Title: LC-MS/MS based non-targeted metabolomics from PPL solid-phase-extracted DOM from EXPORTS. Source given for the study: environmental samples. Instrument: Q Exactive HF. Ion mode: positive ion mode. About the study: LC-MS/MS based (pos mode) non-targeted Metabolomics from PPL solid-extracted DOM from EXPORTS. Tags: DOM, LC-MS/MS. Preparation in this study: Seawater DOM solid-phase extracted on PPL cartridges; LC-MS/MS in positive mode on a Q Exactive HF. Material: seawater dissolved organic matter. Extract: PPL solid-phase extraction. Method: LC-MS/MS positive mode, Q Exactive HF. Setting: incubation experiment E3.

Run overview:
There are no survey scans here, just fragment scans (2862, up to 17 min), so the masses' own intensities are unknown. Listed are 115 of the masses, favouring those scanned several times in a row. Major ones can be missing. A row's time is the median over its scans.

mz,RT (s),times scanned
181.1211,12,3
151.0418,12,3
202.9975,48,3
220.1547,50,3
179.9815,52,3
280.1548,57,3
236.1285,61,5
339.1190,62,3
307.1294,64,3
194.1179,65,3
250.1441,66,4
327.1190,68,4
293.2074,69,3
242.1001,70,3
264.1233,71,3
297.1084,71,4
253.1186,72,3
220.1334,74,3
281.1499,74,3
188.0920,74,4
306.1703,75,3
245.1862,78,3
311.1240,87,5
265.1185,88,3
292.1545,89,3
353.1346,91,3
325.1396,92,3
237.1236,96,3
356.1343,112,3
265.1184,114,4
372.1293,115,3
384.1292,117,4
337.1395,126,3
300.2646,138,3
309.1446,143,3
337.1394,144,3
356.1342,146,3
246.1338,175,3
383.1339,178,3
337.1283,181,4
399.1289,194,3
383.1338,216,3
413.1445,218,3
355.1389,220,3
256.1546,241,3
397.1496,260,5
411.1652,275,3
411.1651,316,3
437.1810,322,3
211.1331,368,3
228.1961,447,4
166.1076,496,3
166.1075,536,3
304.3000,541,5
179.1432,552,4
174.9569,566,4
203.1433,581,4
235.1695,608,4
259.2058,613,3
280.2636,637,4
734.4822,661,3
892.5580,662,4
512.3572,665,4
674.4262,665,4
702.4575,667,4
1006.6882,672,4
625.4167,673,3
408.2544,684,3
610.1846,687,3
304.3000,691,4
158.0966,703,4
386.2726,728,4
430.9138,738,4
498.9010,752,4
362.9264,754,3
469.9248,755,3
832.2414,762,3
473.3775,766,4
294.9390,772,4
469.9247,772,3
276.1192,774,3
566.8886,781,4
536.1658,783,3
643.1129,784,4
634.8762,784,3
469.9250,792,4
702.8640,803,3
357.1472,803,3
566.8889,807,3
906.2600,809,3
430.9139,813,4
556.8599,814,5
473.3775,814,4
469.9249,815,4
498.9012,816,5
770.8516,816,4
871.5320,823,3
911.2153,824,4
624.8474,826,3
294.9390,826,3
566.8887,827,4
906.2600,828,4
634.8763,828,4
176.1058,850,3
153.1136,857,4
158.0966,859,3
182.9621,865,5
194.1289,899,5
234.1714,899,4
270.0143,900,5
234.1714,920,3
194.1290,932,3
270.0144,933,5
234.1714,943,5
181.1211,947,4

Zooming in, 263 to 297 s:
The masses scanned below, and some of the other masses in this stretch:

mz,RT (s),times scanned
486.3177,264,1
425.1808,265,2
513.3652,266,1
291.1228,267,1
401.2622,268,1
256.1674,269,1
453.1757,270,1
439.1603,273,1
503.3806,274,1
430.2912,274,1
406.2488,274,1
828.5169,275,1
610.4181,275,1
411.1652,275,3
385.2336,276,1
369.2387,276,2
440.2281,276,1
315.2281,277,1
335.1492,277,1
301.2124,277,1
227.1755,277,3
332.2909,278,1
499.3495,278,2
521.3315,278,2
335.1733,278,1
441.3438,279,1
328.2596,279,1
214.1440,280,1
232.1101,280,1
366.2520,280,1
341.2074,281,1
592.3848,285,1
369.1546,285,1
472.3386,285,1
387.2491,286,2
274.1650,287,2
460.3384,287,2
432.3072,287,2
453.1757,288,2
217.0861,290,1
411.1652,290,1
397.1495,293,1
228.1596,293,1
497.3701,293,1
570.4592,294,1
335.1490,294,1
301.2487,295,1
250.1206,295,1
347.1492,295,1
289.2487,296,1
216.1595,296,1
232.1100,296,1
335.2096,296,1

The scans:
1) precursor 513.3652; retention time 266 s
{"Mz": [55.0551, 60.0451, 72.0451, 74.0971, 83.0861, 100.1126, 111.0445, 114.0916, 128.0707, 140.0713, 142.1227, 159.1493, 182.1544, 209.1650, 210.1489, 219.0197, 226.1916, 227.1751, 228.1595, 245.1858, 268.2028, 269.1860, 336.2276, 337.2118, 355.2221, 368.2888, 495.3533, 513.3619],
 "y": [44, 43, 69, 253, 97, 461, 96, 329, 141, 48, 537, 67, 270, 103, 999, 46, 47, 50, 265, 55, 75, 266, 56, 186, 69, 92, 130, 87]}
C26H49N4O6+; most likely C26H48N4O6 as [M+H]+. No structure assigned. Confidence 0.96. Class: Fatty Acyls.

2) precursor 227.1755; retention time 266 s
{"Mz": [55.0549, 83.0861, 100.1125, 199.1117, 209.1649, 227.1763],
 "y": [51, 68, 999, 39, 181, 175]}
Fragment formulas: 209.1649 C12H21N2O+, 100.1125 C6H14N+. [M+H]+ of C12H22N2O2; best candidate, uncertain: 1,8-diazacyclotetradecane-2,7-dione, O=C1CCCCC(=O)NCCCCCCN1. Confidence 0.62.
Chance of each structure for C12H22N2O2 [M+H]+: 1,8-diazacyclotetradecane-2,7-dione, O=C1CCCCC(=O)NCCCCCCN1, p=0.62; something else, p=0.38

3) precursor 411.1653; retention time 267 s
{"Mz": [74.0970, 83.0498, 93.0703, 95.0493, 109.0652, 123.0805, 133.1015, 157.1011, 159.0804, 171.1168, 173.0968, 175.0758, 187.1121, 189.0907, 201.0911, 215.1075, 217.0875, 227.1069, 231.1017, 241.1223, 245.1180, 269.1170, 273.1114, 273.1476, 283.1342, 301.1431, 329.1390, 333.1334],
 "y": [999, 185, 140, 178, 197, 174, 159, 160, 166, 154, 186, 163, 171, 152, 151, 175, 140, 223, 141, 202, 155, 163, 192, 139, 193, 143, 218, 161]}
C20H27O9+; most likely C20H26O9 as [M+H]+. No structure assigned. Confidence 0.94.

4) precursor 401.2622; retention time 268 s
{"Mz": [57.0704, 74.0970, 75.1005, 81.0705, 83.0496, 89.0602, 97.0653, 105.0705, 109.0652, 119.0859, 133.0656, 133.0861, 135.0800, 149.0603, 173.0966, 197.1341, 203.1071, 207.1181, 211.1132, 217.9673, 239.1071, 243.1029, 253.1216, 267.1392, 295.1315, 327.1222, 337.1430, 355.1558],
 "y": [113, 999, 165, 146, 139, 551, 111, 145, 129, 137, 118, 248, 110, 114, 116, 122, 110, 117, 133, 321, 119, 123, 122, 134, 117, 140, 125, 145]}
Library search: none. Formula: undetermined. Small ions: 133.0861 C6H13O3+, 105.0705 C8H9+, 89.0602 C4H9O2+, 81.0705 C6H9+, 74.0970 C4H12N+. Often a marker: 133.0861 (polyethylene glycol unit), 89.0602 (polyethylene glycol unit); isomers are possible.

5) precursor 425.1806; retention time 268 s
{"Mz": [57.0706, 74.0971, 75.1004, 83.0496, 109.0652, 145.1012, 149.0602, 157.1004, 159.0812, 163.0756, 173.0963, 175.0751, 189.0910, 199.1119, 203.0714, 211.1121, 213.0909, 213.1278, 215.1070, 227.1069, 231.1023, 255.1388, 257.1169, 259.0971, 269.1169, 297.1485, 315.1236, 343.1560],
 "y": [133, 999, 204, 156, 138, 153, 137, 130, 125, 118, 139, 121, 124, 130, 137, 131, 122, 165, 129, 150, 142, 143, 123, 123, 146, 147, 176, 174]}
Fragment formulas: 343.1560 C20H23O5+, 315.1236 C18H19O5+, 213.1278 C15H17O+. Tentative composition C21H29O9+. Confidence 0.54.

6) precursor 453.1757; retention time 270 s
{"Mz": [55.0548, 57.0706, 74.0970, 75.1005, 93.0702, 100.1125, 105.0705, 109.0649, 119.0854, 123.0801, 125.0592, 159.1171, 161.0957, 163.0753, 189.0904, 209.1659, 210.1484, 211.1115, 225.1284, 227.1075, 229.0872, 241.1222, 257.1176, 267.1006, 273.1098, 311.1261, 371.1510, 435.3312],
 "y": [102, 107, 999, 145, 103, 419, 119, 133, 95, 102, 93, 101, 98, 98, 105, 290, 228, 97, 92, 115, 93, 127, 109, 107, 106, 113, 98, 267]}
Tentative composition C22H29O10+. This scan alone may not settle the call. Some main peaks are unassigned, so the spectrum may be mixed.

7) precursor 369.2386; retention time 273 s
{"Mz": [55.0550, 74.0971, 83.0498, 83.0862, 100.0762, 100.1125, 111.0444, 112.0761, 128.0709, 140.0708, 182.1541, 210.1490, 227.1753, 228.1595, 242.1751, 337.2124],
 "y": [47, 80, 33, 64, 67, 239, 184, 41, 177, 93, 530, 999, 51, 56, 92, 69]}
The ion is C19H33N2O5+. Confidence 0.99.

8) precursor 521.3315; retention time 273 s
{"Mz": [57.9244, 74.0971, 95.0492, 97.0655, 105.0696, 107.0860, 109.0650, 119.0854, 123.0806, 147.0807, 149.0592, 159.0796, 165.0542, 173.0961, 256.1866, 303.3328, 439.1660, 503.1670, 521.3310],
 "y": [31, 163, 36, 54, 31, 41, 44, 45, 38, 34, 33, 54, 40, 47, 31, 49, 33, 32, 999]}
C25H46N4NaO6+; most likely C25H46N4O6 as [M+Na]+. No structure assigned. Another ion of the same compound would help confirm this. Confidence 0.93.

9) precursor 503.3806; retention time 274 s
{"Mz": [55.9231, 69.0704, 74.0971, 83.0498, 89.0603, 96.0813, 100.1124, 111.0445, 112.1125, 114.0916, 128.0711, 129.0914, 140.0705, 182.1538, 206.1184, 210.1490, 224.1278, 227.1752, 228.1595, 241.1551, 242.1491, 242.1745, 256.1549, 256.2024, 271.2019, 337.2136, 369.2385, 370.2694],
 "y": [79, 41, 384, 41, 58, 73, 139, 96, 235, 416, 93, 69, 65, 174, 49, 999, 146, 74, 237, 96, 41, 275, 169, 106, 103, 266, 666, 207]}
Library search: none. Formula: undetermined. Small ions: 114.0916 C6H12NO+, 112.1125 C7H14N+, 111.0445 C6H7O2+, 100.1124 C6H14N+, 74.0971 C4H12N+.

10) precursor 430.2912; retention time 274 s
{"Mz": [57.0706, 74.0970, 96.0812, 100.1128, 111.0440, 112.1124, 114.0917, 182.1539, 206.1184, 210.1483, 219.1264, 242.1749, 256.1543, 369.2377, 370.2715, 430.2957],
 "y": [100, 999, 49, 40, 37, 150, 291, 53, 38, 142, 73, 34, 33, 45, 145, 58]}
Assigned product ions: 114.0917 C6H12NO+, 112.1124 C7H14N+, 74.0970 C4H12N+. Tentative composition C21H40N3O6+. Confidence 0.53.

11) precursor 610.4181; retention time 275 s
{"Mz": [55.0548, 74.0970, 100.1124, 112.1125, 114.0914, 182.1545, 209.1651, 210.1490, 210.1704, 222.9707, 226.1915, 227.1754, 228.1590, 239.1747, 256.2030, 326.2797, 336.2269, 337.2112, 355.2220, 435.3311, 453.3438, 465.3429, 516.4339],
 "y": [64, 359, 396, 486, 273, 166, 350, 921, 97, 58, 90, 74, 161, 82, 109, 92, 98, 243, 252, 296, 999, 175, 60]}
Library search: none. Formula: undetermined. Small ions: 114.0914 C6H12NO+, 112.1125 C7H14N+, 100.1124 C6H14N+, 74.0970 C4H12N+, 55.0548 C4H7+.

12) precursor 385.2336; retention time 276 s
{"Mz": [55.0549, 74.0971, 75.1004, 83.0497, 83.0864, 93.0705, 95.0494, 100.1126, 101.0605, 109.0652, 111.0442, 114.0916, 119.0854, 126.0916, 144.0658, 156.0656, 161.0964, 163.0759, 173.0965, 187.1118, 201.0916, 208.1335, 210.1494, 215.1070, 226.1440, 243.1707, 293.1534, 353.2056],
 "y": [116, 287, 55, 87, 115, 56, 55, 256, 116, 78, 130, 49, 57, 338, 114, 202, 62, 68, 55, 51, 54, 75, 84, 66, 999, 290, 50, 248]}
C19H33N2O6+; most likely C19H32N2O6 as [M+H]+. No structure assigned. Confidence 0.82.

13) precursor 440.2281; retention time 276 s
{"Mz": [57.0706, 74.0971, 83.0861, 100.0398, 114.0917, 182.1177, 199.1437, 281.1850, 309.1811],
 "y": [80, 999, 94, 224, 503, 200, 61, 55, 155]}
Peaks explained: 114.0917 C6H12NO+, 100.0398 C4H6NO2+, 74.0971 C4H12N+. Tentative composition C22H34NO8+. Confidence 0.71.
Chance of each structure for C22H30O8 [M+NH4]+: Valtrate, CC(=O)OCC1=COC(OC(=O)CC(C)C)C2C1=CC(OC(=O)CC(C)C)C21CO1, p=0.11; something else, p=0.89

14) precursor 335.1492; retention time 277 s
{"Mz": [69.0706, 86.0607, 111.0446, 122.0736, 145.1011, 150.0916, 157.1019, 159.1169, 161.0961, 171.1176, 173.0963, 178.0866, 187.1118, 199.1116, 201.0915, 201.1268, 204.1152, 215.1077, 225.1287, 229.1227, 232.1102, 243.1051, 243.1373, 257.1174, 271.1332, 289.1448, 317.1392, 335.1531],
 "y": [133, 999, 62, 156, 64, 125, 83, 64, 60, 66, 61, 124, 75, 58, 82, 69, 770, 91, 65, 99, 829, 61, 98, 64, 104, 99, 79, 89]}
C18H23O6+; most likely C18H22O6 as [M+H]+. No structure assigned. Confidence 0.93.

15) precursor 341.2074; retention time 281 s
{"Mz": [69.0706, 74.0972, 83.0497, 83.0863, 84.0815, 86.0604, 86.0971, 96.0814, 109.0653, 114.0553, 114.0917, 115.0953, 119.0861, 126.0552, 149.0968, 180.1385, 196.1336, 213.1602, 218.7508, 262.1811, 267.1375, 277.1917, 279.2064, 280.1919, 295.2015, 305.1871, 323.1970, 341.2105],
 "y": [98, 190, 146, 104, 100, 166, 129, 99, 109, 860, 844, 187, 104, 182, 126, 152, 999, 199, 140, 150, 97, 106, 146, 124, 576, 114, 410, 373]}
Formula C17H28N2O5 ([M+H]+), rings plus double bonds: 5. No structure assigned.

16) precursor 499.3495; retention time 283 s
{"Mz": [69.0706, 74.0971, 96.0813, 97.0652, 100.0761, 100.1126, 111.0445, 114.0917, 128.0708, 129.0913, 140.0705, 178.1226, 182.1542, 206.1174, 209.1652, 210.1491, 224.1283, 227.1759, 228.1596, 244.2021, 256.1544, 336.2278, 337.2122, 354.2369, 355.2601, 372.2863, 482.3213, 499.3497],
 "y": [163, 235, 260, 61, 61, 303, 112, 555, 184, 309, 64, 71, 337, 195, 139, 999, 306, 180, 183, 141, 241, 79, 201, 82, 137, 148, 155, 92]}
Comes out with scan 8, and together they fit one molecule, C25H46N4O6, as [M+Na]+ there and [M+H]+ here. So this ion is probably C25H47N4O6+.

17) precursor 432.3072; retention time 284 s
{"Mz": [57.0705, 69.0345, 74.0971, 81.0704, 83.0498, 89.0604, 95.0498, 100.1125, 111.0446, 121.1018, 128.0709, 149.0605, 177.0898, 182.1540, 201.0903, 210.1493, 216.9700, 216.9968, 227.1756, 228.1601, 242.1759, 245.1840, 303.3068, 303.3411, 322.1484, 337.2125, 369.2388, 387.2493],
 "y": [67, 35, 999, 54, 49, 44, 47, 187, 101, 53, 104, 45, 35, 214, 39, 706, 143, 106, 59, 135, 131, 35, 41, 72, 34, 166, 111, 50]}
The ion is C21H42N3O6+. Another ion of the same compound would help confirm this. Confidence 0.90.

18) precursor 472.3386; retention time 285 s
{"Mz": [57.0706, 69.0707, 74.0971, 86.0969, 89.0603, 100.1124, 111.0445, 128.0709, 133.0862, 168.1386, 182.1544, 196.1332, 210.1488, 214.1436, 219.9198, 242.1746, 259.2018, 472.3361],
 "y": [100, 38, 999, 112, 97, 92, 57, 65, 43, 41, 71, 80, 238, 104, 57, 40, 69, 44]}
The ion is C24H46N3O6+. Confidence 0.97.

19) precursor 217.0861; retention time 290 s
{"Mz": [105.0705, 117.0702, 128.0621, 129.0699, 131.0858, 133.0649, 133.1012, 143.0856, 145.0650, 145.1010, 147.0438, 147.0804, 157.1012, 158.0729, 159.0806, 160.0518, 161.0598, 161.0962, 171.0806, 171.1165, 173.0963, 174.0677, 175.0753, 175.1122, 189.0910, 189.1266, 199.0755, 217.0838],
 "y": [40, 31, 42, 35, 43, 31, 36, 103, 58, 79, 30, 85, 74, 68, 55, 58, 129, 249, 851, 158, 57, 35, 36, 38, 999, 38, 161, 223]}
Assigned ions: 189.0910 C12H13O2+, 171.0806 C12H11O+. The ion is C13H13O3+. Confidence 1.00.

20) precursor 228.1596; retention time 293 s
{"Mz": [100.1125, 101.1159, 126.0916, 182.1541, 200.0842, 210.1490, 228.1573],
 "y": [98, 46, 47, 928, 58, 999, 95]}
Fragment formulas: 210.1490 C12H20NO2+, 182.1541 C11H20NO+. C12H22NO3+; most likely C12H21NO3 as [M+H]+. No structure assigned. Confidence 0.95.

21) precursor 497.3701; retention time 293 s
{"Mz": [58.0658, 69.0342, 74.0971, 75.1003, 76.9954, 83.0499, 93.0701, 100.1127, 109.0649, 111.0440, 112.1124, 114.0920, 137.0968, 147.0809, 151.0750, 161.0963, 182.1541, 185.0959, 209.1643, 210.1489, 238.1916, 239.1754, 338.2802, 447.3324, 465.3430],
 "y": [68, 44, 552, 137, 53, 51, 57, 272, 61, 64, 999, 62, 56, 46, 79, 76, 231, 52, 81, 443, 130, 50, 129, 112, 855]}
Tentative composition C26H49N4O5+. Confidence 0.71.

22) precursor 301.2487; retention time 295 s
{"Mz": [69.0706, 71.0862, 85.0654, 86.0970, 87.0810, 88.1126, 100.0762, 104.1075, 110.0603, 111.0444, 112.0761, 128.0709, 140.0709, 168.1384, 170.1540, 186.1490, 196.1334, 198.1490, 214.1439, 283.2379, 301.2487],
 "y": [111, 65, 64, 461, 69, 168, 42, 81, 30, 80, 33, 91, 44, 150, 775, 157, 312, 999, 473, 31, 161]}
Assigned product ions: 214.1439 C11H20NO3+, 198.1490 C11H20NO2+, 186.1490 C10H20NO2+, 170.1540 C10H20NO+, 88.1126 C5H14N+, 86.0970 C5H12N+. C16H33N2O3+; most likely C16H32N2O3 as [M+H]+. No structure assigned. Confidence 0.99.
Chance of each structure for C16H32N2O3 [M+H]+: CCCCCNC(=O)CCCCC(=O)NCCCCCO (in silico), p=0.18; something else, p=0.82

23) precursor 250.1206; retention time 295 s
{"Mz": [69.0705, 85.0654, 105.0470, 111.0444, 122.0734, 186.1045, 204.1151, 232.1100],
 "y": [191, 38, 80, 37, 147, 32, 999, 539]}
Assigned ions: 232.1100 C11H19ClNO2+, 204.1151 C10H19ClNO+. C11H21ClNO3+; most likely C11H20ClNO3 as [M+H]+. No structure assigned. Confidence 0.97.
Chance of each structure for C11H20ClNO3 [M+H]+: O=C(O)CCCCC(=O)NCCCCCCl (in silico), p=0.21; something else, p=0.79

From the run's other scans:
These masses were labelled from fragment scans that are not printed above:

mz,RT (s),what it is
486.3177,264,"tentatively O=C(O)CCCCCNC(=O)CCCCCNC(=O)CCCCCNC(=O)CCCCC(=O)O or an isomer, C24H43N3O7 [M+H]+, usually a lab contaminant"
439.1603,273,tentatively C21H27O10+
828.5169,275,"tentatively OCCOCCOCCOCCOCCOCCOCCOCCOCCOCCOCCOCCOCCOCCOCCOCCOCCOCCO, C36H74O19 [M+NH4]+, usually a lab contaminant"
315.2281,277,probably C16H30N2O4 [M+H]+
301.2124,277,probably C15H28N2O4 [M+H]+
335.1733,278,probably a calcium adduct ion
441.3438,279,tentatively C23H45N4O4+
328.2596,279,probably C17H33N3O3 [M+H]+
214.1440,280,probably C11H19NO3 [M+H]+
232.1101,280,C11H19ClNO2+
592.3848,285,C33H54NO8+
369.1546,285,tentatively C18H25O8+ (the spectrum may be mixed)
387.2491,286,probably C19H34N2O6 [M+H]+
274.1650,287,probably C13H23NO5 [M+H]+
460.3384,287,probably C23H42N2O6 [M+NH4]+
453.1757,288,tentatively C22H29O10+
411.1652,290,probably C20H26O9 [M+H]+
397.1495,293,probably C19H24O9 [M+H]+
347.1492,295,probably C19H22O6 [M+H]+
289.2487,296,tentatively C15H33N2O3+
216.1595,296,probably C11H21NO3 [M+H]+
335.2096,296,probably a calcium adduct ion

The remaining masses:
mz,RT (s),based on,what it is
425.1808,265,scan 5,tentatively C21H29O9+
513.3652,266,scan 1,probably C26H48N4O6 [M+H]+
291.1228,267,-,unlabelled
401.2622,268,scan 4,unlabelled
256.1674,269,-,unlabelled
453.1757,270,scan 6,tentatively C22H29O10+ (the spectrum may be mixed)
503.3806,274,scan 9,unlabelled
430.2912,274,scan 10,tentatively C21H40N3O6+
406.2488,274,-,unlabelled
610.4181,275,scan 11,unlabelled
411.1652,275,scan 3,probably C20H26O9 [M+H]+
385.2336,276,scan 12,probably C19H32N2O6 [M+H]+
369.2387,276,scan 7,C19H33N2O5+
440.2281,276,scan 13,tentatively C22H34NO8+
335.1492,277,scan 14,probably C18H22O6 [M+H]+
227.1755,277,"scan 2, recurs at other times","tentatively 1,8-diazacyclotetradecane-2,7-dione, C12H22N2O2 [M+H]+, usually a lab contaminant (perhaps background, or a peak's tail)"
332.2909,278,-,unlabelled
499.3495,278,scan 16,probably C25H46N4O6 [M+H]+
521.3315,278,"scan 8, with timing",probably [M+Na]+ of the molecule that gives 499.3495 (C25H46N4O6)
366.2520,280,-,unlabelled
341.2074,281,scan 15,probably C17H28N2O5 [M+H]+
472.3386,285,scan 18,C24H46N3O6+
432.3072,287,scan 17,probably C21H42N3O6+
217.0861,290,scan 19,C13H13O3+
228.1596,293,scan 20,probably C12H21NO3 [M+H]+
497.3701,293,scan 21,tentatively C26H49N4O5+
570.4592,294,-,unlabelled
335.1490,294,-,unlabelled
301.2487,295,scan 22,probably C16H32N2O3 [M+H]+
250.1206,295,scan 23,probably C11H20ClNO3 [M+H]+
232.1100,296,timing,probably [M+H-H2O]+ of the molecule that gives 250.1206 (C11H20ClNO3)

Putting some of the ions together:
- At 278 s, 2 masses probably come from one molecule, C25H46N4O6: 499.3495 [M+H]+ and 521.3315 [M+Na]+.
- At 295 s, 2 masses probably come from one molecule, C11H20ClNO3: 250.1206 [M+H]+ and 232.1100 [M+H-H2O]+.